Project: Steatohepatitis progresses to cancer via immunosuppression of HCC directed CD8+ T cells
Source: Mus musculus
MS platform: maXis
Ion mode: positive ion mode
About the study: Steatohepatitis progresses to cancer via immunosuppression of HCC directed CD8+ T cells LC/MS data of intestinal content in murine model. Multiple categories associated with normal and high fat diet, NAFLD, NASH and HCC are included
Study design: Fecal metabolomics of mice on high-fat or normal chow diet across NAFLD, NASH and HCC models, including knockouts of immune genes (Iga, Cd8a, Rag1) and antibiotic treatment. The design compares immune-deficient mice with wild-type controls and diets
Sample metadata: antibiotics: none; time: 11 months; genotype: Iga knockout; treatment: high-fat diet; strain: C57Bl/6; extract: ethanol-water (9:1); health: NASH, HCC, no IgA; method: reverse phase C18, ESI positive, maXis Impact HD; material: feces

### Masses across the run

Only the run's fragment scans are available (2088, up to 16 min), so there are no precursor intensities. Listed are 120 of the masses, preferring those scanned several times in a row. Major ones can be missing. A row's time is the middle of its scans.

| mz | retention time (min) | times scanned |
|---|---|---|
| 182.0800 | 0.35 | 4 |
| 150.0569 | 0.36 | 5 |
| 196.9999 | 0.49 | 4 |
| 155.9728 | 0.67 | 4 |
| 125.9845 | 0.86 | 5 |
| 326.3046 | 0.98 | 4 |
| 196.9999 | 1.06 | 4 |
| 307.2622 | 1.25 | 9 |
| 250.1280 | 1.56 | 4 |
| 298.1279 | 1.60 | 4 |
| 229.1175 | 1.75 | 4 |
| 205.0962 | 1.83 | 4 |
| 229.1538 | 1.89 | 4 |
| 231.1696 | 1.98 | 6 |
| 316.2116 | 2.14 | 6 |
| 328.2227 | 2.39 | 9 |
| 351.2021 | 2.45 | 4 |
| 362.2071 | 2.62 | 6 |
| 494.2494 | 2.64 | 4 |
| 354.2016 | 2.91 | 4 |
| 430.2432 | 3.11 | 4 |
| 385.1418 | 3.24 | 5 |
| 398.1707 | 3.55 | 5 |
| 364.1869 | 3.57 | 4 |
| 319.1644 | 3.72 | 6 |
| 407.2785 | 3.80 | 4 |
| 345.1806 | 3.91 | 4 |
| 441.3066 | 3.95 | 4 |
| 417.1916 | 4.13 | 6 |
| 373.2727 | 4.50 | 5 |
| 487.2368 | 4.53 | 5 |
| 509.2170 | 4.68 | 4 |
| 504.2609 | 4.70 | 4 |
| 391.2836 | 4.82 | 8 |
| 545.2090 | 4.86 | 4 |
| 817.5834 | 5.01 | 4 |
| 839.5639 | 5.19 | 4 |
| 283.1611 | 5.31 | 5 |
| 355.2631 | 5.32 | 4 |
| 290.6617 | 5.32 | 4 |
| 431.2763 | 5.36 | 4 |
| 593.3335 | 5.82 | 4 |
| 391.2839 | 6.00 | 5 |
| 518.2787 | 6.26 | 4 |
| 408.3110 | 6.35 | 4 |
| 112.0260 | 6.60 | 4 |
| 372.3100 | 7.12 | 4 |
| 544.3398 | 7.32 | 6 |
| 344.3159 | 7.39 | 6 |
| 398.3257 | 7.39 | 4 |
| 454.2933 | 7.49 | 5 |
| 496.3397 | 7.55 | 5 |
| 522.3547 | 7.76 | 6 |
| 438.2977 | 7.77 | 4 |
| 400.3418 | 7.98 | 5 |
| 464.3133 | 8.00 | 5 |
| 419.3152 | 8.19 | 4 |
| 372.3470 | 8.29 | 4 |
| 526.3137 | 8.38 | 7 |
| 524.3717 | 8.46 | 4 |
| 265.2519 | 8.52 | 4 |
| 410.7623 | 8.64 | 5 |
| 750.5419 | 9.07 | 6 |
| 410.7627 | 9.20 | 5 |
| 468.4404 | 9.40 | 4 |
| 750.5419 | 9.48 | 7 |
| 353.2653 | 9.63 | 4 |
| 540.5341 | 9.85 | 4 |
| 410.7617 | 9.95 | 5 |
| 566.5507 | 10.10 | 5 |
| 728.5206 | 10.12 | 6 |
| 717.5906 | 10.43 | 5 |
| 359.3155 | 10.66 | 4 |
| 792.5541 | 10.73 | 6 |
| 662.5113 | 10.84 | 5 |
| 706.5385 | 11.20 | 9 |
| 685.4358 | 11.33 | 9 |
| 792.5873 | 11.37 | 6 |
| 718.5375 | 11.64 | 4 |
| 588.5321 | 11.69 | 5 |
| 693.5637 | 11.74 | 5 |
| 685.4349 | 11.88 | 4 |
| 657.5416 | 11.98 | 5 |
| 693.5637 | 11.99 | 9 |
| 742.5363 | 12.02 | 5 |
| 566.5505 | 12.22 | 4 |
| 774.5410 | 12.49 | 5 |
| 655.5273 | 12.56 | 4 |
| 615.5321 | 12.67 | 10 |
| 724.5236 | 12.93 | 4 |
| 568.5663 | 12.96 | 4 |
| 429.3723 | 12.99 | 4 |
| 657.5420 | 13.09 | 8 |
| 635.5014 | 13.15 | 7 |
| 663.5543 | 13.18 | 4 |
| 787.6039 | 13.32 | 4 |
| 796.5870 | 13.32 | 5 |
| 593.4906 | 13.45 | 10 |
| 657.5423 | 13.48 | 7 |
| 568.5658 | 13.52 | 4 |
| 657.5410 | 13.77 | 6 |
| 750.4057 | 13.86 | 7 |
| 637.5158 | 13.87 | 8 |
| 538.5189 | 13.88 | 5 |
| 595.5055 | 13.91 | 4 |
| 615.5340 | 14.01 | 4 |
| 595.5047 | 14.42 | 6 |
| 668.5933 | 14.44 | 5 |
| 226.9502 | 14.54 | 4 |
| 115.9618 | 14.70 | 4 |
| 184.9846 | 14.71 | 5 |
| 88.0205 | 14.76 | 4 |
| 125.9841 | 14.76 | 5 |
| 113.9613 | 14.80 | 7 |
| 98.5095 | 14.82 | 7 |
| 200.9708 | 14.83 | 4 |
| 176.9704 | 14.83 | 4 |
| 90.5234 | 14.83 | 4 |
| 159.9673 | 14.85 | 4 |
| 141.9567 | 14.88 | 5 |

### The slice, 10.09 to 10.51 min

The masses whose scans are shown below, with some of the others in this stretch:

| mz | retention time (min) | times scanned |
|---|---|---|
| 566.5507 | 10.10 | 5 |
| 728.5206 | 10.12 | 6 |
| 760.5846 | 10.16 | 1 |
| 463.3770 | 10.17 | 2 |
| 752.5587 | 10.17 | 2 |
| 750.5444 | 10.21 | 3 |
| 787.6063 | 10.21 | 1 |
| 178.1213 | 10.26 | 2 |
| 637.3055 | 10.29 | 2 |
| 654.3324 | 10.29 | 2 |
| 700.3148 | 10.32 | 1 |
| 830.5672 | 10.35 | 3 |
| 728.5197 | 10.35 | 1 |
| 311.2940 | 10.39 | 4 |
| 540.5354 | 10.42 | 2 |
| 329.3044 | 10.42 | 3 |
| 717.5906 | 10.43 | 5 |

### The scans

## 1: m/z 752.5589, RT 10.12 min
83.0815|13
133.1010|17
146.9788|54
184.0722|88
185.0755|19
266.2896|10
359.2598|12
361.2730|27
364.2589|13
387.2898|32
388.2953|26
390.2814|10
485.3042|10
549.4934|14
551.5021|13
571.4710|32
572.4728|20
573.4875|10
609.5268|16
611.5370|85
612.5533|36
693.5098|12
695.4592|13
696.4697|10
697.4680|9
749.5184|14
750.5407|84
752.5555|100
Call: Ion formula probably C43H79NO7P+. Likely class: Glycerophospholipids.
Fragment ions:
- 133.1010: C10H13+
- 184.0722: C5H15NO4P+
- 359.2598: C23H35O3+
- 361.2730: C23H37O3+
- 364.2589: C18H39NO4P+
- 387.2898: C25H39O3+
- 388.2953: C21H43NO3P+
- 390.2814: C27H36NO+
- 485.3042: C26H46O6P+
- 549.4934: C38H63NO+•
- 551.5021: C35H67O4+
- 571.4710: C37H63O4+
- 573.4875: C37H65O4+
- 609.5268: C41H69O3+
- 611.5370: C41H71O3+
- 693.5098: C40H72NO6P+•
- 752.5555: C43H79NO7P+ (precursor)

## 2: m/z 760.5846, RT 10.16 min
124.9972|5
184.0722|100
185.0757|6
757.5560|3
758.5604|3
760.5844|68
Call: Level 3: PC 34:1 | C42H82NO8P | [M+H]+.
Fragment ions:
- 184.0722: C5H15NO4P+
- 760.5844: C42H83NO8P+ (precursor)

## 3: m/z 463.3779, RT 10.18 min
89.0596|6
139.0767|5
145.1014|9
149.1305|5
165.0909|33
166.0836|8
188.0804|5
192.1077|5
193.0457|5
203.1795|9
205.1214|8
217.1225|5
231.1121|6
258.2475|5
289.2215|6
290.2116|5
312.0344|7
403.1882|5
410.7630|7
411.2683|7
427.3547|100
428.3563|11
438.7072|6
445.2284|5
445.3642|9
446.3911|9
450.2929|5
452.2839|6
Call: Ion formula C29H51O4+; adduct and structure open. Likely class: Steroids and steroid derivatives.
Fragment ions:
- 145.1014: C11H13+
- 165.0909: C10H13O2+
- 203.1795: C15H23+
- 205.1214: C13H17O2+
- 217.1225: C14H17O2+
- 427.3547: C29H47O2+
- 445.3642: C29H49O3+

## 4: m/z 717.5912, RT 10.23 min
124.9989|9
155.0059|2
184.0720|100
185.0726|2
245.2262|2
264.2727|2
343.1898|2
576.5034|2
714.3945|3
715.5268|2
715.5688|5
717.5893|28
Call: Lipid: SM 35:1;O2 (C40H81N2O6P, [M+H]+).
Fragment ions:
- 184.0720: C5H15NO4P+
- 717.5893: C40H82N2O6P+ (precursor)

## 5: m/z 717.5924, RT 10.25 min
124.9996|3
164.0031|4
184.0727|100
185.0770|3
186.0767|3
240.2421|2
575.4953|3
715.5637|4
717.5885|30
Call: SM 35:1;O2, C40H81N2O6P, [M+H]+; sphingomyelin by its class-specific fragments.
Fragment ions:
- 184.0727: C5H15NO4P+
- 717.5885: C40H82N2O6P+ (precursor)

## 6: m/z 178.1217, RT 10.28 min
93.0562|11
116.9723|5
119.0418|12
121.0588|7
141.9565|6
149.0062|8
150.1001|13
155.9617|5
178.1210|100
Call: Ion formula probably C11H16NO+. This scan alone may not settle the call.

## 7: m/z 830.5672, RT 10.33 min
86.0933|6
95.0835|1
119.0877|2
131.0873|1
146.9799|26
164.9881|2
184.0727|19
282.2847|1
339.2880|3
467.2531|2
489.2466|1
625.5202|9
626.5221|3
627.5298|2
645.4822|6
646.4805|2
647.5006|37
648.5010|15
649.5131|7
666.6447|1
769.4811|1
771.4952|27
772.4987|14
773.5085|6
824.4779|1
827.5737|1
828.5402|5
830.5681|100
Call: [M+Na]+ of PC 38:5, C46H82NO8P.
Fragment ions:
- 771.4952: C43H73NaO8P+
- 772.4987: C43H74NaO8P+•
- 773.5085: C43H75NaO8P+
- 830.5681: C46H82NNaO8P+ (precursor)

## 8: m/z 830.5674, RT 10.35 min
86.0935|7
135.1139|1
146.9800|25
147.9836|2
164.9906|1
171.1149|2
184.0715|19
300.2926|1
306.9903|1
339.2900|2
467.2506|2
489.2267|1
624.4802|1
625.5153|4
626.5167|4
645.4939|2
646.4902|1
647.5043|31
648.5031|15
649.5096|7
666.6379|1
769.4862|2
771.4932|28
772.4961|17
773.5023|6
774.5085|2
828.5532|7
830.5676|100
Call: [M+Na]+ of PC 38:5, C46H82NO8P.
Fragment ions:
- 339.2900: C21H39O3+
- 626.5167: C40H68NO4+
- 771.4932: C43H73NaO8P+
- 772.4961: C43H74NaO8P+•
- 830.5676: C46H82NNaO8P+ (precursor)

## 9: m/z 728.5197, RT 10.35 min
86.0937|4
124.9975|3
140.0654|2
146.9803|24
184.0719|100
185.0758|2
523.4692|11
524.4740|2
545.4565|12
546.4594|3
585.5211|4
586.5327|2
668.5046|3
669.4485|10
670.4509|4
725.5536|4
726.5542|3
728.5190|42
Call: Ion formula probably C38H76NNaO8P+. Likely class: Glycerophospholipids.
Fragment ions:
- 669.4485: C35H67NaO8P+
- 728.5190: C38H76NNaO8P+ (precursor)

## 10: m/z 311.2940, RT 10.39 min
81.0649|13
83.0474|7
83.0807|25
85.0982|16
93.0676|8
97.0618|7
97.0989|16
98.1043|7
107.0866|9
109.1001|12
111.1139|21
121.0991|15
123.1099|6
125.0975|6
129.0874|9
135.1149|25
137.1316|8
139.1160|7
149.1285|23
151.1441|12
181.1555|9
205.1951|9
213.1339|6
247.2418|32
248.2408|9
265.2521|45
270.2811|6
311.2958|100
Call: Ion formula C20H39O2+; adduct and structure open. This scan alone may not settle the call.

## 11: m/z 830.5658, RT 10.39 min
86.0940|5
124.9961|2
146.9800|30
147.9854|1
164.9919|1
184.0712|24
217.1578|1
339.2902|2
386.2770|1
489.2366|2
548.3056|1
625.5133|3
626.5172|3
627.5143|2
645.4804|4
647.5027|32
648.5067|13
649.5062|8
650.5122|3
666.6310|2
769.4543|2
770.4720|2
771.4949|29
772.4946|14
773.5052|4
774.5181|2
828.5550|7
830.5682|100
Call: [M+Na]+ of PC 38:5, C46H82NO8P.
Fragment ions:
- 164.9919: C2H7NaO5P+
- 339.2902: C21H39O3+
- 489.2366: C25H39NaO6P+
- 626.5172: C40H68NO4+
- 771.4949: C43H73NaO8P+
- 773.5052: C43H75NaO8P+
- 830.5682: C46H82NNaO8P+ (precursor)

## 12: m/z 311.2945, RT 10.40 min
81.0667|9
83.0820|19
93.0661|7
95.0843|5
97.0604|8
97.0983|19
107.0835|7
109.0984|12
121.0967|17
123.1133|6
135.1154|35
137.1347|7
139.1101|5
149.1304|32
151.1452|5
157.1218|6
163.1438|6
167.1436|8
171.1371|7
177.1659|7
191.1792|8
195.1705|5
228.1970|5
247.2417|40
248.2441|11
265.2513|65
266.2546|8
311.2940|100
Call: [M+H]+ of FA 18:1 ethyl ester, C20H38O2.

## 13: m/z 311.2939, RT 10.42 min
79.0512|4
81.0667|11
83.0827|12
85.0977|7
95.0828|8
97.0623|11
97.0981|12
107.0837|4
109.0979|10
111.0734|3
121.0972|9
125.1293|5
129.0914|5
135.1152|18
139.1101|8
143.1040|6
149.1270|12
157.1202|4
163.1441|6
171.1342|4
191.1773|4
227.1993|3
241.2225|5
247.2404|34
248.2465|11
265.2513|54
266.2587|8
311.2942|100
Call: [M+H]+ of FA 18:1 ethyl ester, C20H38O2.

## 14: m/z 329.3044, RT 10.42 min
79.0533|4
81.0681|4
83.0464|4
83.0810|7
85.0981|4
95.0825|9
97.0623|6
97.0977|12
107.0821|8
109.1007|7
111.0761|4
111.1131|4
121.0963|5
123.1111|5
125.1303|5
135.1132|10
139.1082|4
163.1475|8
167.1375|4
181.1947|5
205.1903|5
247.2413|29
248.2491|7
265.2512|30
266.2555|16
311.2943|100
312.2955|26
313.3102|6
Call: Ion formula C20H41O3+; adduct and structure open. This scan alone may not settle the call.
Fragment ions:
- 79.0533: C6H7+
- 109.1007: C8H13+
- 163.1475: C12H19+
- 181.1947: C13H25+
- 247.2413: C18H31+
- 265.2512: C18H33O+
- 311.2943: C20H39O2+

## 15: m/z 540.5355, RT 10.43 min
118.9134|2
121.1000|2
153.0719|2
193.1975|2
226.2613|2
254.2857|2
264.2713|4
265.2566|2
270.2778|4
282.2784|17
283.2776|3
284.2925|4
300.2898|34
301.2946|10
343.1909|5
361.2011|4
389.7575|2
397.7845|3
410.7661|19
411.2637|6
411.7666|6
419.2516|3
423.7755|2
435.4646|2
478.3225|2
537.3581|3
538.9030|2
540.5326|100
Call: Ion formula probably C34H70NO3+.
Fragment ions:
- 121.1000: C9H13+
- 254.2857: C17H36N+
- 270.2778: C17H36NO+
- 282.2784: C18H36NO+
- 284.2925: C18H38NO+
- 300.2898: C18H38NO2+
- 540.5326: C34H70NO3+ (precursor)

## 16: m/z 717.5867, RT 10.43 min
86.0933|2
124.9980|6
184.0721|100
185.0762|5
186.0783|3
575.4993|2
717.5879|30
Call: Lipid: SM 35:1;O2 (C40H81N2O6P, [M+H]+). Only the total of carbons and double bonds is known.
Fragment ions:
- 124.9980: C4HN2O3+
- 184.0721: C5H15NO4P+
- 717.5879: C40H82N2O6P+ (precursor)

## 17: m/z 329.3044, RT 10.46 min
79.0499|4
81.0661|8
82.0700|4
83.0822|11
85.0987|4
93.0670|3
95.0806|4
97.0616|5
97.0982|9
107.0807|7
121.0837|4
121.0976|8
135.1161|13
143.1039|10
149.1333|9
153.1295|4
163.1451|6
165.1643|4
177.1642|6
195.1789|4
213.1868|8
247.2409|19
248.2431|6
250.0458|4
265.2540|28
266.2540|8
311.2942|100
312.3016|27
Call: Ion formula C20H41O3+; adduct and structure open. This scan alone may not settle the call.
Fragment ions:
- 135.1161: C10H15+
- 149.1333: C11H17+
- 165.1643: C12H21+
- 177.1642: C13H21+
- 247.2409: C18H31+
- 265.2540: C18H33O+
- 311.2942: C20H39O2+

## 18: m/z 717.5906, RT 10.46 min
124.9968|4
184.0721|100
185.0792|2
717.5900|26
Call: Lipid: SM 35:1;O2 (C40H81N2O6P, [M+H]+).
Fragment ions:
- 184.0721: C5H15NO4P+
- 717.5900: C40H82N2O6P+ (precursor)

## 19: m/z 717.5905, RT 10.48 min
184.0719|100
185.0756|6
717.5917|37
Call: Level 3: SM 35:1;O2 | C40H81N2O6P | [M+H]+.
Fragment ions:
- 184.0719: C5H15NO4P+
- 717.5917: C40H82N2O6P+ (precursor)

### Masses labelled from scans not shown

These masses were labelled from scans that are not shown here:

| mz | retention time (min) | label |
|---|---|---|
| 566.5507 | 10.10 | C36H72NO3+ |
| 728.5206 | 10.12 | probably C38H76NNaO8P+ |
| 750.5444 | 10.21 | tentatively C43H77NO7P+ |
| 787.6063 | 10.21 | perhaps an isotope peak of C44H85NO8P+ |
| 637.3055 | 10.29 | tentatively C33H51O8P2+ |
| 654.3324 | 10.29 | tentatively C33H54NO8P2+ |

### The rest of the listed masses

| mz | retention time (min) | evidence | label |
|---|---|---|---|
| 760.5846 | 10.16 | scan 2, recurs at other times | PC 34:1, C42H82NO8P [M+H]+ (perhaps background, or a peak's tail) |
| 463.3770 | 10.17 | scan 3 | C29H51O4+ |
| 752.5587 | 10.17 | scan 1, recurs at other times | tentatively C43H79NO7P+ (perhaps background, or a peak's tail) |
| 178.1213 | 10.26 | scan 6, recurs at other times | tentatively C11H16NO+ (perhaps background, or a peak's tail) |
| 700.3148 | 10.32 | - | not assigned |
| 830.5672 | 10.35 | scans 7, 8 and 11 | PC 38:5, C46H82NO8P [M+Na]+ |
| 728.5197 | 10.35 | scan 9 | tentatively C38H76NNaO8P+ |
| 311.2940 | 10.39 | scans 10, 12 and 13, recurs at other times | likely FA 18:1 ethyl ester, C20H38O2 [M+H]+ (perhaps background, or a peak's tail) |
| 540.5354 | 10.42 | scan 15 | tentatively C34H70NO3+ |
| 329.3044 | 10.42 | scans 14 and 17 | probably C20H41O3+ |
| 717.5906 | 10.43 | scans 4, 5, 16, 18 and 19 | SM 35:1;O2, C40H81N2O6P [M+H]+ |